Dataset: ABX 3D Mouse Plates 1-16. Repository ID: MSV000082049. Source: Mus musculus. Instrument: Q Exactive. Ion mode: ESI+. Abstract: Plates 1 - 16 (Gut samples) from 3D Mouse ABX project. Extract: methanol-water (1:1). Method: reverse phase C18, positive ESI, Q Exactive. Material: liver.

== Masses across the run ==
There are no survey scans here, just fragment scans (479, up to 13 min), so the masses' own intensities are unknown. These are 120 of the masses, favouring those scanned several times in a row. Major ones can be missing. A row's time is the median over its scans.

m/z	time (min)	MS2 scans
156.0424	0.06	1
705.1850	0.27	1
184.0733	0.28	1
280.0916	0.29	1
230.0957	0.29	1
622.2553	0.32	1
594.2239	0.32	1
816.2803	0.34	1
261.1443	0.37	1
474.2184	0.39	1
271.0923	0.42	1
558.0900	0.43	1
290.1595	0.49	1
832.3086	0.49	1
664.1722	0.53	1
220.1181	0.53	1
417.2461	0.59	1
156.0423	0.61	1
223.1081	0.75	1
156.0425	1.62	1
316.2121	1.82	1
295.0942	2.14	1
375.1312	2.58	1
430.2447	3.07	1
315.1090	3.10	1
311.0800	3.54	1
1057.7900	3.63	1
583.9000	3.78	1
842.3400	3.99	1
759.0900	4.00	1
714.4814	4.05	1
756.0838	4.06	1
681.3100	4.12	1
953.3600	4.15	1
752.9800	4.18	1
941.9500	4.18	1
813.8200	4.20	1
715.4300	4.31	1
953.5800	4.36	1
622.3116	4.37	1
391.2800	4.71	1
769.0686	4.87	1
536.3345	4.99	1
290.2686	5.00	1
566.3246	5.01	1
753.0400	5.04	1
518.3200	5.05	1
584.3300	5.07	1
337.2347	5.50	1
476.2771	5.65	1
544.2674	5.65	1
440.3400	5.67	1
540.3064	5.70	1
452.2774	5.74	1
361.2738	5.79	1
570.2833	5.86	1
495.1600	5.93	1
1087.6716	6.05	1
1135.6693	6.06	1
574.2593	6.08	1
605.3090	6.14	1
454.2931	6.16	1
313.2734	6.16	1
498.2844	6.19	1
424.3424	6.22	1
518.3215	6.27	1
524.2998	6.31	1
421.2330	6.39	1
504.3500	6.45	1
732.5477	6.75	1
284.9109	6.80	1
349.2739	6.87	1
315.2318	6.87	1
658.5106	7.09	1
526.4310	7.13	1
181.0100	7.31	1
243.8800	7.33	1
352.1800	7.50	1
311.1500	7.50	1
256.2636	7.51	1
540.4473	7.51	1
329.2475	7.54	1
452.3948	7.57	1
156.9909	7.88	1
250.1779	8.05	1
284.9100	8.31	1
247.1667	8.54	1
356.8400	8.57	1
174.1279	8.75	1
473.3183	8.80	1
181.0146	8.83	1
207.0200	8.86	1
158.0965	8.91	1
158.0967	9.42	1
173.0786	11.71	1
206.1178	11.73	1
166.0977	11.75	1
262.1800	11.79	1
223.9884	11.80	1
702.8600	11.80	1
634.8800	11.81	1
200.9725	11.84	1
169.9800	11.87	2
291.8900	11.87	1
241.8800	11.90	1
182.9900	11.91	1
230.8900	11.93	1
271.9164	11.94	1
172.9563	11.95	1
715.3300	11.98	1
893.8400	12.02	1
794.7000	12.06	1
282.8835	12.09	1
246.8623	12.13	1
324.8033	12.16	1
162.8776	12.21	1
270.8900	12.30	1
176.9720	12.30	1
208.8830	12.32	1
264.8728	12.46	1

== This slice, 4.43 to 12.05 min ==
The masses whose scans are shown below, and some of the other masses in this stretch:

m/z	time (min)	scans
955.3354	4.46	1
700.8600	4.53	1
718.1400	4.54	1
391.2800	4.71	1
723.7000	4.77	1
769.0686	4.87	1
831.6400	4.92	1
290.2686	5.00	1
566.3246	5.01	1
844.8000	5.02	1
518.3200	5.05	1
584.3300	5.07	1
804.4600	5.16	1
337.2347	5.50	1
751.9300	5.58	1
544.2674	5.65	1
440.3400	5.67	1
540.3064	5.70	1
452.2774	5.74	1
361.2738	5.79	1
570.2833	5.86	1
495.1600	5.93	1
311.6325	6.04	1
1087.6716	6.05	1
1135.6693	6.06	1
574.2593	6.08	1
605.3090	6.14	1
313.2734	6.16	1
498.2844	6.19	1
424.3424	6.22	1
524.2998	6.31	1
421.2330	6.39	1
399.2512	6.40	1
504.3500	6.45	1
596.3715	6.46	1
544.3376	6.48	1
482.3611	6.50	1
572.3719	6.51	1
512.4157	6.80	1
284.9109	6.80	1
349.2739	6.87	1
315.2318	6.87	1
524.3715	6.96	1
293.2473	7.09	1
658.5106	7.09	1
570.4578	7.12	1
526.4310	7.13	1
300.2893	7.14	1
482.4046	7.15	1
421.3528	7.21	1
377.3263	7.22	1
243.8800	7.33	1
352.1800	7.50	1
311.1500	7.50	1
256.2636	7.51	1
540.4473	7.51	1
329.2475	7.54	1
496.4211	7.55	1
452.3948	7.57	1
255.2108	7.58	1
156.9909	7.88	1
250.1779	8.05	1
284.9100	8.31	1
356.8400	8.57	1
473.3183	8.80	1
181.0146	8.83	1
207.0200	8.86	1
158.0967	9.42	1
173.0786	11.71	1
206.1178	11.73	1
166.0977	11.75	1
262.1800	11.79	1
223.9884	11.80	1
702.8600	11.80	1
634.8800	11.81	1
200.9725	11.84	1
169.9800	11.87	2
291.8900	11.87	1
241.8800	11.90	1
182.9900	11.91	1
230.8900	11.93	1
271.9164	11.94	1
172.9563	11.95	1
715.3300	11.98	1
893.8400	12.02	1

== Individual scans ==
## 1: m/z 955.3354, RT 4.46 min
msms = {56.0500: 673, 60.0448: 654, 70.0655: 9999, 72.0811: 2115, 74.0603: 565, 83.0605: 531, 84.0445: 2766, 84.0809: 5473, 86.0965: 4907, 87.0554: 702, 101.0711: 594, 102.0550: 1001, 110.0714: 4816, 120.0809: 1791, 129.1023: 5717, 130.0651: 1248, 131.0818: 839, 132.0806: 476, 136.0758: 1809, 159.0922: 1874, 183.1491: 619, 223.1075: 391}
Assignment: Low-mass fragments fit 159.0922 C10H11N2+, 136.0758 C8H10NO+, 131.0818 C5H11N2O2+, 130.0651 C9H8N+, 129.1023 C6H13N2O+, 120.0809 C8H10N+, 110.0714 C5H8N3+, 102.0550 C4H8NO2+, 101.0711 C4H9N2O+, 87.0554 C3H7N2O+, 86.0965 C5H12N+, 84.0809 C5H10N+, 84.0445 C4H6NO+, 83.0605 C4H7N2+, 74.0603 C3H8NO+, 72.0811 C4H10N+, 70.0655 C4H8N+, 60.0448 C2H6NO+, 56.0500 C3H6N+. Possible markers: 159.0922 (tryptophan immonium), 136.0758 (tyrosine immonium), 120.0809 (phenylalanine immonium). No confident formula. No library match.

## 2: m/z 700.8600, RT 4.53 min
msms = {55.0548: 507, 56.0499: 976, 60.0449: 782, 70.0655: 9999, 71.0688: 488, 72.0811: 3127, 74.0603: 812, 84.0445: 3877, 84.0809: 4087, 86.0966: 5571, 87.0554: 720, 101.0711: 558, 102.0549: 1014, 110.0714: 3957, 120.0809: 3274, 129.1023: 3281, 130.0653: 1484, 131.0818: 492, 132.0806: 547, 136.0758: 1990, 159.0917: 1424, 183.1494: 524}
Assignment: Low-mass fragments fit 159.0917 C10H11N2+, 136.0758 C8H10NO+, 132.0806 C9H10N+, 130.0653 C9H8N+, 129.1023 C6H13N2O+, 120.0809 C8H10N+, 110.0714 C5H8N3+, 102.0549 C4H8NO2+, 101.0711 C4H9N2O+, 87.0554 C3H7N2O+, 86.0966 C5H12N+, 84.0809 C5H10N+, 84.0445 C4H6NO+, 74.0603 C3H8NO+, 72.0811 C4H10N+, 70.0655 C4H8N+, 60.0449 C2H6NO+, 56.0499 C3H6N+, 55.0548 C4H7+. Possible markers: 136.0758 (tyrosine immonium), 120.0809 (phenylalanine immonium), 110.0714 (histidine immonium). No confident formula. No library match.

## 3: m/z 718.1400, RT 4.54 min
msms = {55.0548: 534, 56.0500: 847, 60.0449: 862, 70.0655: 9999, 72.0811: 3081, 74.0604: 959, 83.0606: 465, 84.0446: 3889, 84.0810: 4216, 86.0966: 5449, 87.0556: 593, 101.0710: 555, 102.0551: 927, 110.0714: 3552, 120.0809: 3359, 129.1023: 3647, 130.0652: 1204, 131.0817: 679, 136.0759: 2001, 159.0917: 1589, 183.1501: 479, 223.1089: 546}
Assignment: Low-mass fragments fit 159.0917 C10H11N2+, 136.0759 C8H10NO+, 131.0817 C5H11N2O2+, 130.0652 C9H8N+, 129.1023 C6H13N2O+, 120.0809 C8H10N+, 110.0714 C5H8N3+, 102.0551 C4H8NO2+, 101.0710 C4H9N2O+, 87.0556 C3H7N2O+, 86.0966 C5H12N+, 84.0810 C5H10N+, 84.0446 C4H6NO+, 74.0604 C3H8NO+, 72.0811 C4H10N+, 70.0655 C4H8N+, 60.0449 C2H6NO+, 56.0500 C3H6N+, 55.0548 C4H7+. Possible markers: 159.0917 (tryptophan immonium), 136.0759 (tyrosine immonium), 120.0809 (phenylalanine immonium). No confident formula. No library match.

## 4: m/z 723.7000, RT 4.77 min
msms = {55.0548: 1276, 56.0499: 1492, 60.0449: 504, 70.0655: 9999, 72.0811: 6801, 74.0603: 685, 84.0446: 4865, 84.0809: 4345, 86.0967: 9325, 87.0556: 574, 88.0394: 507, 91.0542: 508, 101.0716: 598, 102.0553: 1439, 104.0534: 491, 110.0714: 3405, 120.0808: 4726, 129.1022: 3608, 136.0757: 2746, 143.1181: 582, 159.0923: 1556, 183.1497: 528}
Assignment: Low-mass fragments fit 159.0923 C10H11N2+, 143.1181 C7H15N2O+, 120.0808 C8H10N+, 110.0714 C5H8N3+, 102.0553 C4H8NO2+, 101.0716 C4H9N2O+, 91.0542 C7H7+, 88.0394 C3H6NO2+, 87.0556 C3H7N2O+, 86.0967 C5H12N+, 84.0809 C5H10N+, 84.0446 C4H6NO+, 74.0603 C3H8NO+, 72.0811 C4H10N+, 70.0655 C4H8N+, 60.0449 C2H6NO+, 56.0499 C3H6N+, 55.0548 C4H7+. Possible markers: 159.0923 (tryptophan immonium), 120.0808 (phenylalanine immonium), 110.0714 (histidine immonium). Candidate ion formulas, none certain: C45H91N2O4+ 0.17. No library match.

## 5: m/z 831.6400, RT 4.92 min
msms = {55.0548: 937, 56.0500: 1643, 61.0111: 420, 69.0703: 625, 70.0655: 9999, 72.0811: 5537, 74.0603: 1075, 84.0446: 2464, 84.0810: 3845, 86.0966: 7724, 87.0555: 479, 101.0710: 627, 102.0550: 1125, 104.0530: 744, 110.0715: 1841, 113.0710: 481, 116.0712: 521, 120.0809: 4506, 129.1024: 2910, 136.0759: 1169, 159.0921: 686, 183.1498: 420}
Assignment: Low-mass fragments fit 159.0921 C10H11N2+, 136.0759 C8H10NO+, 129.1024 C6H13N2O+, 120.0809 C8H10N+, 116.0712 C5H10NO2+, 110.0715 C5H8N3+, 102.0550 C4H8NO2+, 101.0710 C4H9N2O+, 86.0966 C5H12N+, 84.0810 C5H10N+, 84.0446 C4H6NO+, 74.0603 C3H8NO+, 72.0811 C4H10N+, 70.0655 C4H8N+, 69.0703 C5H9+, 56.0500 C3H6N+, 55.0548 C4H7+. Possible markers: 120.0809 (phenylalanine immonium), 110.0715 (histidine immonium), 86.0966 (leucine or isoleucine immonium). No confident formula. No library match.

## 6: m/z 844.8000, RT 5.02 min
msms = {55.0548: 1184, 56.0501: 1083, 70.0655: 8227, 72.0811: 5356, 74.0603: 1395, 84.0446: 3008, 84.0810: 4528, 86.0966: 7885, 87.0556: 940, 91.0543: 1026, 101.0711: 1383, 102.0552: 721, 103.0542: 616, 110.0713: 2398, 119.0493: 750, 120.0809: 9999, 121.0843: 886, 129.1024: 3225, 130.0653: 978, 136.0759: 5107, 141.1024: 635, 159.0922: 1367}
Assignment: Low-mass fragments fit 159.0922 C10H11N2+, 141.1024 C7H13N2O+, 136.0759 C8H10NO+, 130.0653 C9H8N+, 129.1024 C6H13N2O+, 120.0809 C8H10N+, 110.0713 C5H8N3+, 103.0542 C8H7+, 102.0552 C4H8NO2+, 101.0711 C4H9N2O+, 91.0543 C7H7+, 87.0556 C3H7N2O+, 86.0966 C5H12N+, 84.0810 C5H10N+, 84.0446 C4H6NO+, 74.0603 C3H8NO+, 72.0811 C4H10N+, 70.0655 C4H8N+, 56.0501 C3H6N+, 55.0548 C4H7+. Possible markers: 136.0759 (tyrosine immonium), 120.0809 (phenylalanine immonium), 110.0713 (histidine immonium). No confident formula. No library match.

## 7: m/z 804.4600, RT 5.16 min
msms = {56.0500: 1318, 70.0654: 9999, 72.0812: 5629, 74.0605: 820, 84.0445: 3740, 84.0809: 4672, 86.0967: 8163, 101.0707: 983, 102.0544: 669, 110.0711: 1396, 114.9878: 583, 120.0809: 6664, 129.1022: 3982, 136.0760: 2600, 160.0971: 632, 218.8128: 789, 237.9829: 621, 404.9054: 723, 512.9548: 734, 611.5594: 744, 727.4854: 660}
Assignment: Low-mass fragments fit 160.0971 C7H14NO3+, 136.0760 C8H10NO+, 120.0809 C8H10N+, 110.0711 C5H8N3+, 102.0544 C4H8NO2+, 101.0707 C4H9N2O+, 86.0967 C5H12N+, 84.0809 C5H10N+, 84.0445 C4H6NO+, 74.0605 C3H8NO+, 72.0812 C4H10N+, 70.0654 C4H8N+, 56.0500 C3H6N+. Possible markers: 136.0760 (tyrosine immonium), 120.0809 (phenylalanine immonium), 86.0967 (leucine or isoleucine immonium). No confident formula. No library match.

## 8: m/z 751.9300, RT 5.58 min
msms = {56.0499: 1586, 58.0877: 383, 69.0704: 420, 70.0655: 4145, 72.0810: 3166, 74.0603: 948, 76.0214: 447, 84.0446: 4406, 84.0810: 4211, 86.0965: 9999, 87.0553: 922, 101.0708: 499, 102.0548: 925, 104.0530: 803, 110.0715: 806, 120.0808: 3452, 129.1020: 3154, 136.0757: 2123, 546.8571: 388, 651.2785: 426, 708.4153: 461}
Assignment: Low-mass fragments fit 136.0757 C8H10NO+, 120.0808 C8H10N+, 110.0715 C5H8N3+, 102.0548 C4H8NO2+, 87.0553 C3H7N2O+, 86.0965 C5H12N+, 84.0810 C5H10N+, 84.0446 C4H6NO+, 74.0603 C3H8NO+, 72.0810 C4H10N+, 70.0655 C4H8N+, 56.0499 C3H6N+. Possible markers: 136.0757 (tyrosine immonium), 120.0808 (phenylalanine immonium), 86.0965 (leucine or isoleucine immonium). No confident formula. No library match.

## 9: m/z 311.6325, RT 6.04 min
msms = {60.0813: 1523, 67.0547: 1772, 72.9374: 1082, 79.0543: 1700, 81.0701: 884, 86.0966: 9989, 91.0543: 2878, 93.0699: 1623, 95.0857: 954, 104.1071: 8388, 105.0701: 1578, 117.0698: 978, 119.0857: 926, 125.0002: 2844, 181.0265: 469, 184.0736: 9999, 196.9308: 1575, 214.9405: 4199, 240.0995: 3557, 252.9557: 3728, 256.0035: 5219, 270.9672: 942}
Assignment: Low-mass fragments fit 105.0701 C8H9+, 104.1071 C5H14NO+, 95.0857 C7H11+, 93.0699 C7H9+, 91.0543 C7H7+, 86.0966 C5H12N+, 81.0701 C6H9+, 79.0543 C6H7+, 67.0547 C5H7+, 60.0813 C3H10N+. Possible markers: 104.1071 (choline), 91.0543 (benzyl or tropylium). No confident formula. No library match.

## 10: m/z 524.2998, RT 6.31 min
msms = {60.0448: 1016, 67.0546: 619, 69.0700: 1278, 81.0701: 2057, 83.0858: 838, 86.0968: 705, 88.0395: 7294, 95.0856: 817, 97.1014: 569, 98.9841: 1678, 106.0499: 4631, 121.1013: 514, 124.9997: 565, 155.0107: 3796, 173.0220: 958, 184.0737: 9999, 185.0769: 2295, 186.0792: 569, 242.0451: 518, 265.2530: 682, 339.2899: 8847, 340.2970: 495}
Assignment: [M+H]+ of LPS 18:1, C24H46NO9P.
Peaks:
  60.0448 C2H6NO+
  67.0546 C5H7+
  69.0700 C5H9+
  81.0701 C6H9+
  83.0858 C6H11+
  86.0968 C5H12N+
  88.0395 C3H6NO2+
  95.0856 C7H11+
  97.1014 C7H13+
  98.9841 H4O4P+
  106.0499 C3H8NO3+
  121.1013 C9H13+
  124.9997 C2H6O4P+
  155.0107 C3H8O5P+
  173.0220 C3H10O6P+
  184.0737 C5H15NO4P+
  265.2530 C18H33O+
  339.2899 C21H39O3+

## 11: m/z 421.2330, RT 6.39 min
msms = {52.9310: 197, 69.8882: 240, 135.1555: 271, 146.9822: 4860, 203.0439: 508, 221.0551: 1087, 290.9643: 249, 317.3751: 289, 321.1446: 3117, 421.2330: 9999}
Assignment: C18H39NaO7P+; most likely C18H39O7P as [M+Na]+. No structure assigned. Likely class: Organic phosphoric acids and derivatives.
Peaks:
  146.9822 C2H5NaO4P+
  203.0439 C6H13NaO4P+
  221.0551 C6H15NaO5P+
  321.1446 C12H27NaO6P+
  421.2330 precursor
Structure candidates for C18H39O7P [M+Na]+, most likely first:
  Tri(butoxyethyl)phosphate, CCCCOCCOP(=O)(OCCOCCCC)OCCOCCCC 17%
  not listed 83%

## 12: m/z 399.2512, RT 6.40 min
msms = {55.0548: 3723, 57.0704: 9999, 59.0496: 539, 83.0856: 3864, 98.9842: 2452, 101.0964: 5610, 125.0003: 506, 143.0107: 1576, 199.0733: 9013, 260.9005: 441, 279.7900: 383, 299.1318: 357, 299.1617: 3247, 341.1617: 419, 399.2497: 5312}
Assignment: Elutes with scan 11, and the two masses fit one molecule, C18H39O7P, as [M+Na]+ there and [M+H]+ here. Best structure, with high confidence: Tri(butoxyethyl)phosphate, CCCCOCCOP(=O)(OCCOCCCC)OCCOCCCC (C18H39O7P, [M+H]+). Likely class: Organic phosphoric acids and derivatives.
Peaks:
  55.0548 C4H7+
  57.0704 C4H9+
  59.0496 C3H7O+
  83.0856 C6H11+
  98.9842 H4O4P+
  101.0964 C6H13O+
  125.0003 C2H6O4P+
  143.0107 C2H8O5P+
  199.0733 C6H16O5P+
  299.1617 C12H28O6P+
  399.2497 precursor
Structure candidates for C18H39O7P [M+H]+, most likely first:
  Tri(butoxyethyl)phosphate, CCCCOCCOP(=O)(OCCOCCCC)OCCOCCCC 97%
  not listed 3%

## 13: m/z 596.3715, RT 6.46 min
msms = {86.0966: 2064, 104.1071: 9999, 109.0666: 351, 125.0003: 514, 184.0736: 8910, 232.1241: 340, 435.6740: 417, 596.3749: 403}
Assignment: [M+H]+ of LPC 24:6, C32H54NO7P (rule-based lipid annotation).
Peaks:
  86.0966 C5H12N+
  104.1071 C5H14NO+
  125.0003 C2H6O4P+
  184.0736 C5H15NO4P+
  596.3749 precursor

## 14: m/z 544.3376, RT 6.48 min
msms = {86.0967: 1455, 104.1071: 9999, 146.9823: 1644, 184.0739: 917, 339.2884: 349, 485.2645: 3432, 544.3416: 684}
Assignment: LPC 18:1, C26H52NO7P, [M+Na]+ (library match). (lysophosphatidylcholine).
Peaks:
  86.0967 C5H12N+
  104.1071 C5H14NO+
  146.9823 C2H5NaO4P+
  485.2645 C23H43NaO7P+ (loss of C3H9N)
  544.3416 precursor

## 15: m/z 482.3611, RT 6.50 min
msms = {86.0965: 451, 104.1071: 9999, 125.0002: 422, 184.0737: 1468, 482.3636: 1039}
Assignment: [M+H]+ of LPC O-16:0, C24H52NO6P; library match, given at the level the spectrum supports. The spectrum gives chain length, not branching or attachment site. Class: ether lysophosphatidylcholine.
Peaks:
  86.0965 C5H12N+
  104.1071 C5H14NO+
  125.0002 C2H6O4P+
  184.0737 C5H15NO4P+
  482.3636 precursor

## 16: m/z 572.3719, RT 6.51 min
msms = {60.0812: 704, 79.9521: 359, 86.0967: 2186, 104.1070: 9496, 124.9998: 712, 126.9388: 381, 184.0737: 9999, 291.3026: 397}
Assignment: Level 3: LPC 22:4 | C30H54NO7P | [M+H]+.
Peaks:
  60.0812 C3H10N+
  86.0967 C5H12N+
  104.1070 C5H14NO+
  124.9998 C2H6O4P+
  184.0737 C5H15NO4P+

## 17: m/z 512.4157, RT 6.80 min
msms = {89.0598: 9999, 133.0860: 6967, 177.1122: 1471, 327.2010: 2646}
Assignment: C26H58NO8+; most likely C26H54O8 as [M+NH4]+. No structure assigned. Likely class: Organooxygen compounds.
Peaks:
  89.0598 C4H9O2+
  133.0860 C6H13O3+
  177.1122 C8H17O4+
  327.2010 C14H31O8+

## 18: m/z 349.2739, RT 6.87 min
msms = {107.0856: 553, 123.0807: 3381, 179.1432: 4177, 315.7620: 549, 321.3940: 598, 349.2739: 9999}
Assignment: Composition C22H37O3+; not identified further.
Peaks:
  107.0856 C8H11+
  123.0807 C8H11O+
  179.1432 C12H19O+
  349.2739 precursor
Structure candidates for C22H36O3 [M+H]+, most likely first:
  12,15-Epoxy-13,14-dimethyleicosa-10,12,14-trienoic acid, CCCCCc1oc(C=CCCCCCCCCC(=O)O)c(C)c1C 33%
  CCCCC(C)C=CC1C2CC(=O)C(CCCCCCC(=O)OC)C12 7%
  CCC(O)(C=CCC(C)C1=CCC2C(OC(C)=O)CCCC12C)CC 6%
  not listed 54%

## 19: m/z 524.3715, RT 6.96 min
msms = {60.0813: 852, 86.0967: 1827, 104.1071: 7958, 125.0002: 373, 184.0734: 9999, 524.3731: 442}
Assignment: Fragments are those of a lysophosphatidylcholine. Mass fits LPC 18:0, C26H54NO7P, as [M+H]+. Branching and the place of the chain on the backbone are not determined.
Peaks:
  60.0813 C3H10N+
  86.0967 C5H12N+
  104.1071 C5H14NO+
  184.0734 C5H15NO4P+
  524.3731 precursor

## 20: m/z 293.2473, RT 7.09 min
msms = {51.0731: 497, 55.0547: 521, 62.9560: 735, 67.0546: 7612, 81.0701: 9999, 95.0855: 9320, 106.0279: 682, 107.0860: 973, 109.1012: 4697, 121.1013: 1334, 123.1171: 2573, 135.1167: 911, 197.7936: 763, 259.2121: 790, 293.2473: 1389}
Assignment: Composition C19H33O2+; not identified further. Likely class: Fatty Acyls.
Peaks:
  55.0547 C4H7+
  67.0546 C5H7+
  81.0701 C6H9+
  95.0855 C7H11+
  107.0860 C8H11+
  109.1012 C8H13+
  121.1013 C9H13+
  123.1171 C9H15+
  135.1167 C10H15+
  293.2473 precursor

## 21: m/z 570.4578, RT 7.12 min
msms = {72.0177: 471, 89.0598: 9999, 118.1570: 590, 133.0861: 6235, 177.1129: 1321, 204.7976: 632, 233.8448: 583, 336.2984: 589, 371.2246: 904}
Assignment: C29H64NO9+; most likely C29H60O9 as [M+NH4]+. No structure assigned. Likely class: Organooxygen compounds.
Peaks:
  89.0598 C4H9O2+
  133.0861 C6H13O3+
  177.1129 C8H17O4+
Structure candidates for C29H60O9 [M+NH4]+, most likely first:
  CCCCCCCCCCCC(C)OCCOCCOCCOCCOCCOCCOCCOCCO 26%
  CCCCCCCCCCCCCOCCOCCOCCOCCOCCOCCOCCOCCO 14%
  CCCCCCCCCCC(CC)OCCOCCOCCOCCOCCOCCOCCOCCO (in silico) 4%
  CCCCCCC(CCCCCC)OCCOCCOCCOCCOCCOCCOCCOCCO (in silico) 3%
  not listed 53%

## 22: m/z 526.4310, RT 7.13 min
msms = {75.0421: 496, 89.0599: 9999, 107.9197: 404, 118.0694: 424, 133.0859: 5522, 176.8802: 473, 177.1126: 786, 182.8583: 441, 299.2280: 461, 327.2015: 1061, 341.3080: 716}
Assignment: C27H60NO8+; most likely C27H56O8 as [M+NH4]+. No structure assigned. Likely class: Organooxygen compounds.
Peaks:
  327.2015 C14H31O8+
Structure candidates for C27H56O8 [M+NH4]+, most likely first:
  CCCCCCCCCCCCCOCCOCCOCCOCCOCCOCCOCCO 19%
  CCCCCCCCCCCC(C)OCCOCCOCCOCCOCCOCCOCCO (in silico) 10%
  not listed 71%

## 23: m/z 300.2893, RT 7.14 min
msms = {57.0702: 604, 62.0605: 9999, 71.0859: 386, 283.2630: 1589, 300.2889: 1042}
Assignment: [M+H]+ of Palmitoylethanolamide (C18H37NO2); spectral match. CCCCCCCCCCCCCCCC(=O)NCCO Chain isomers are possible. Class: Organic acids and derivatives > Carboximidic acids and derivatives.
Peaks:
  57.0702 C4H9+
  62.0605 C2H8NO+
  71.0859 C5H11+
  283.2630 C18H35O2+ (loss of NH3)
  300.2889 precursor

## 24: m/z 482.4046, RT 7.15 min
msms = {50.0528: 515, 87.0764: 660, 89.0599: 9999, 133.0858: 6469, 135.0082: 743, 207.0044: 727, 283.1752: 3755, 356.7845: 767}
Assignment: C25H56NO7+; most likely C25H52O7 as [M+NH4]+. No structure assigned. Likely class: Organooxygen compounds.
Peaks:
  283.1752 C12H27O7+
Structure candidates for C25H52O7 [M+NH4]+, most likely first:
  CCCCCCCCCCCCCOCCOCCOCCOCCOCCOCCO 28%
  CCCCCCCCCCCC(C)OCCOCCOCCOCCOCCOCCO (in silico) 6%
  not listed 66%

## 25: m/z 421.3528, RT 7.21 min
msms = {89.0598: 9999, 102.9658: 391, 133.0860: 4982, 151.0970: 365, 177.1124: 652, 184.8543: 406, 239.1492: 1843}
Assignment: C23H49O6+; most likely C23H48O6 as [M+H]+. No structure assigned. Likely class: Organooxygen compounds.
Peaks:
  239.1492 C10H23O6+
Structure candidates for C23H48O6 [M+H]+, most likely first:
  2-[2-[2-[2-(2-tridecoxyethoxy)ethoxy]ethoxy]ethoxy]ethanol, CCCCCCCCCCCCCOCCOCCOCCOCCOCCO 16%
  CCCCCCCCCCCC(C)OCCOCCOCCOCCOCCO (in silico) 8%
  not listed 76%

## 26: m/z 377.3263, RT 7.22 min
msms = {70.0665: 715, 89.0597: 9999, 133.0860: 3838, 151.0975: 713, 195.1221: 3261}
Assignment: C21H45O5+; most likely C21H44O5 as [M+H]+. No structure assigned. Likely class: Organooxygen compounds.
Peaks:
  151.0975 C6H15O4+
  195.1221 C8H19O5+
Structure candidates for C21H44O5 [M+H]+, most likely first:
  2-[2-[2-(2-tridecoxyethoxy)ethoxy]ethoxy]ethanol, CCCCCCCCCCCCCOCCOCCOCCOCCO 46%
  not listed 54%

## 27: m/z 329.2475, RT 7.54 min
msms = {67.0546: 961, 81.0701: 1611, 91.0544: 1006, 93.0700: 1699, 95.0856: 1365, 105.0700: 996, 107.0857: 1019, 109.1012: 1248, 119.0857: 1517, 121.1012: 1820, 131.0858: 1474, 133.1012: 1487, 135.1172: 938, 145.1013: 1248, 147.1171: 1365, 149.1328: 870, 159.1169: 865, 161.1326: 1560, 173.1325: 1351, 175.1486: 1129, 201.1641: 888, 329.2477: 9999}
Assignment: Composition C22H33O2+; not identified further. Likely class: Fatty Acyls.
Peaks:
  67.0546 C5H7+
  81.0701 C6H9+
  91.0544 C7H7+
  93.0700 C7H9+
  95.0856 C7H11+
  105.0700 C8H9+
  107.0857 C8H11+
  109.1012 C8H13+
  119.0857 C9H11+
  121.1012 C9H13+
  131.0858 C10H11+
  133.1012 C10H13+
  135.1172 C10H15+
  145.1013 C11H13+
  147.1171 C11H15+
  149.1328 C11H17+
  159.1169 C12H15+
  161.1326 C12H17+
  173.1325 C13H17+
  175.1486 C13H19+
  201.1641 C15H21+
  329.2477 precursor

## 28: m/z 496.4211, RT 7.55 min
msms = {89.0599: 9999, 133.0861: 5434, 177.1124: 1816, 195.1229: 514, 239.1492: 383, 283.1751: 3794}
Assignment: C26H58NO7+; most likely C26H54O7 as [M+NH4]+. No structure assigned. Likely class: Organooxygen compounds.
Peaks:
  195.1229 C8H19O5+
  283.1751 C12H27O7+

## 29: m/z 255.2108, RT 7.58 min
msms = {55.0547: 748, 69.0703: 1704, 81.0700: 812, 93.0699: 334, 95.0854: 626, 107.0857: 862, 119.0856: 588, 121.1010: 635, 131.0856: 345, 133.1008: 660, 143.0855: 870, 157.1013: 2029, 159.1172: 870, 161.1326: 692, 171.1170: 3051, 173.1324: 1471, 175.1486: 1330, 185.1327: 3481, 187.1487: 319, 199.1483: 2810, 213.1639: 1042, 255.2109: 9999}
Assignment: Composition C19H27+; not identified further.
Peaks:
  55.0547 C4H7+
  69.0703 C5H9+
  81.0700 C6H9+
  93.0699 C7H9+
  95.0854 C7H11+
  107.0857 C8H11+
  119.0856 C9H11+
  121.1010 C9H13+
  131.0856 C10H11+
  133.1008 C10H13+
  143.0855 C11H11+
  157.1013 C12H13+ (loss of C7H14)
  159.1172 C12H15+ (loss of C7H12)
  161.1326 C12H17+ (loss of C7H10)
  171.1170 C13H15+ (loss of C6H12)
  173.1324 C13H17+ (loss of C6H10)
  175.1486 C13H19+ (loss of C6H8)
  185.1327 C14H17+ (loss of C5H10)
  187.1487 C14H19+ (loss of C5H8)
  199.1483 C15H19+ (loss of C4H8)
  213.1639 C16H21+ (loss of C3H6)
  255.2109 precursor

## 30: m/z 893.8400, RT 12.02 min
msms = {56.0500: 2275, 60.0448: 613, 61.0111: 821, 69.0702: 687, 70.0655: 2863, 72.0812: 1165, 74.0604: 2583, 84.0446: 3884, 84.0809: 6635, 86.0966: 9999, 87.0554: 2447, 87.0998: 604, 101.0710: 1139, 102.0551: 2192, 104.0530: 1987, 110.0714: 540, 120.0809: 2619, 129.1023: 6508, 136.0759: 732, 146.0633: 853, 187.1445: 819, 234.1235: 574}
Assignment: Low-mass fragments fit 136.0759 C8H10NO+, 129.1023 C6H13N2O+, 120.0809 C8H10N+, 110.0714 C5H8N3+, 102.0551 C4H8NO2+, 101.0710 C4H9N2O+, 87.0554 C3H7N2O+, 86.0966 C5H12N+, 84.0809 C5H10N+, 84.0446 C4H6NO+, 74.0604 C3H8NO+, 72.0812 C4H10N+, 70.0655 C4H8N+, 69.0702 C5H9+, 60.0448 C2H6NO+, 56.0500 C3H6N+. Possible markers: 120.0809 (phenylalanine immonium), 86.0966 (leucine or isoleucine immonium), 84.0809 (lysine or pipecolate immonium). No confident formula. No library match.

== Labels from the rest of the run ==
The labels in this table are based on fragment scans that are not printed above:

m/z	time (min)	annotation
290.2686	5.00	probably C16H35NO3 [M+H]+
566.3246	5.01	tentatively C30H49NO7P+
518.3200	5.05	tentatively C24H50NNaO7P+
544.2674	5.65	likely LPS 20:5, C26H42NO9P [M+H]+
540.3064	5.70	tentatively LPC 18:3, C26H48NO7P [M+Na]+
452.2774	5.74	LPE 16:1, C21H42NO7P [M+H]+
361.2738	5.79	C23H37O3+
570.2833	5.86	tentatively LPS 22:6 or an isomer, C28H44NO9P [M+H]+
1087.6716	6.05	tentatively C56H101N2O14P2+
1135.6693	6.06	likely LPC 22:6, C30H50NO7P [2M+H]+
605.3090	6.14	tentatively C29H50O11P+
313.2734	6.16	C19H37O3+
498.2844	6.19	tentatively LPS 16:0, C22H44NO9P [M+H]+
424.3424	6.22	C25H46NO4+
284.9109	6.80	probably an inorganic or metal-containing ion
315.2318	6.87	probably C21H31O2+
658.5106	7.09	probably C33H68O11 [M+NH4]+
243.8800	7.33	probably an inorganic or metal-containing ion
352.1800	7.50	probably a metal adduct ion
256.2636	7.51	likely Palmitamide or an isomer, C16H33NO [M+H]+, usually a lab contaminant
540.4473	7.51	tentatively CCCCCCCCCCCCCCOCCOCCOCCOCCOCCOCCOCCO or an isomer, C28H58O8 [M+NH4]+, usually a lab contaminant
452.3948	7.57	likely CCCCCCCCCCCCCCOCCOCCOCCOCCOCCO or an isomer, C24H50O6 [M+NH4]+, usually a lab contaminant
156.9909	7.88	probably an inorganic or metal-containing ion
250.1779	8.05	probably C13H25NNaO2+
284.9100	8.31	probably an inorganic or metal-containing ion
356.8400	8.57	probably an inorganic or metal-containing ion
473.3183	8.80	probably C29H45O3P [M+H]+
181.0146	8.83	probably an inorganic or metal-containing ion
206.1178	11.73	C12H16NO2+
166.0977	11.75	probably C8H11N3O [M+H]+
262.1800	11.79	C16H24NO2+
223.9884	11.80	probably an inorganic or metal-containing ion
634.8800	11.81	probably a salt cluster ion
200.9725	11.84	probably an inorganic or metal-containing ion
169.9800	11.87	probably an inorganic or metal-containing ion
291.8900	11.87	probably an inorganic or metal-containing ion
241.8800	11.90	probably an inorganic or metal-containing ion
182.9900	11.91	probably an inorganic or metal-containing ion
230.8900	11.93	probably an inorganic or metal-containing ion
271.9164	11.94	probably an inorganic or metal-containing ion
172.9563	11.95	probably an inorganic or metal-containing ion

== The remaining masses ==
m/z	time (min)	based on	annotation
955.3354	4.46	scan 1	unlabelled
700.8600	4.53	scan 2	unlabelled
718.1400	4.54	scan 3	unlabelled
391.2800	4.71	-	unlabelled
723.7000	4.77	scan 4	unlabelled
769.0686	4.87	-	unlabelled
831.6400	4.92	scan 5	unlabelled
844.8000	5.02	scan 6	unlabelled
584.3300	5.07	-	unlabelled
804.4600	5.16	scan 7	unlabelled
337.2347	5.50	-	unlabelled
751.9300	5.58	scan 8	unlabelled
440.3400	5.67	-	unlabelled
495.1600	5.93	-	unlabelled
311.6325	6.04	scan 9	unlabelled
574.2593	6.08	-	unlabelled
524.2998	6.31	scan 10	LPS 18:1, C24H46NO9P [M+H]+
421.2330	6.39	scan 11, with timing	probably [M+Na]+ of the molecule that gives 399.2512 (Tri(butoxyethyl)phosphate), usually a lab contaminant
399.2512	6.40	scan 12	Tri(butoxyethyl)phosphate, C18H39O7P [M+H]+, usually a lab contaminant
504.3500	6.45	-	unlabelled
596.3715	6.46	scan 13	LPC 24:6, C32H54NO7P [M+H]+
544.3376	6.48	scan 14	putatively LPC 18:1, C26H52NO7P [M+Na]+
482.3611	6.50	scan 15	putatively LPC O-16:0, C24H52NO6P [M+H]+
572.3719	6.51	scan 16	LPC 22:4, C30H54NO7P [M+H]+
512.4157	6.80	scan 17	probably C26H54O8 [M+NH4]+, in a PEG-type series, so probably a contaminant
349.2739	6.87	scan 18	C22H37O3+
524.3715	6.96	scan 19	LPC 18:0, C26H54NO7P [M+H]+
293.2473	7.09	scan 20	C19H33O2+
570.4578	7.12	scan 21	probably C29H60O9 [M+NH4]+
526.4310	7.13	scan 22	probably C27H56O8 [M+NH4]+
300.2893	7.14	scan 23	putatively Palmitoylethanolamide or an isomer, C18H37NO2 [M+H]+
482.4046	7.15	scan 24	probably C25H52O7 [M+NH4]+
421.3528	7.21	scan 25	probably C23H48O6 [M+H]+
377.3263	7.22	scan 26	probably C21H44O5 [M+H]+
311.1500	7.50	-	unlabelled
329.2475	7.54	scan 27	C22H33O2+
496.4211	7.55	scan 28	probably C26H54O7 [M+NH4]+, in a PEG-type series, so probably a contaminant
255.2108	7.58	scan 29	C19H27+
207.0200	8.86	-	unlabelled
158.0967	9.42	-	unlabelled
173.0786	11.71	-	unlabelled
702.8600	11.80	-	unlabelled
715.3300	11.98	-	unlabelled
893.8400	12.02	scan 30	unlabelled

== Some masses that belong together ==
- At 6.40 min, 2 masses probably come from one molecule, Tri(butoxyethyl)phosphate (C18H39O7P), usually a lab contaminant: 399.2512 [M+H]+ and 421.2330 [M+Na]+.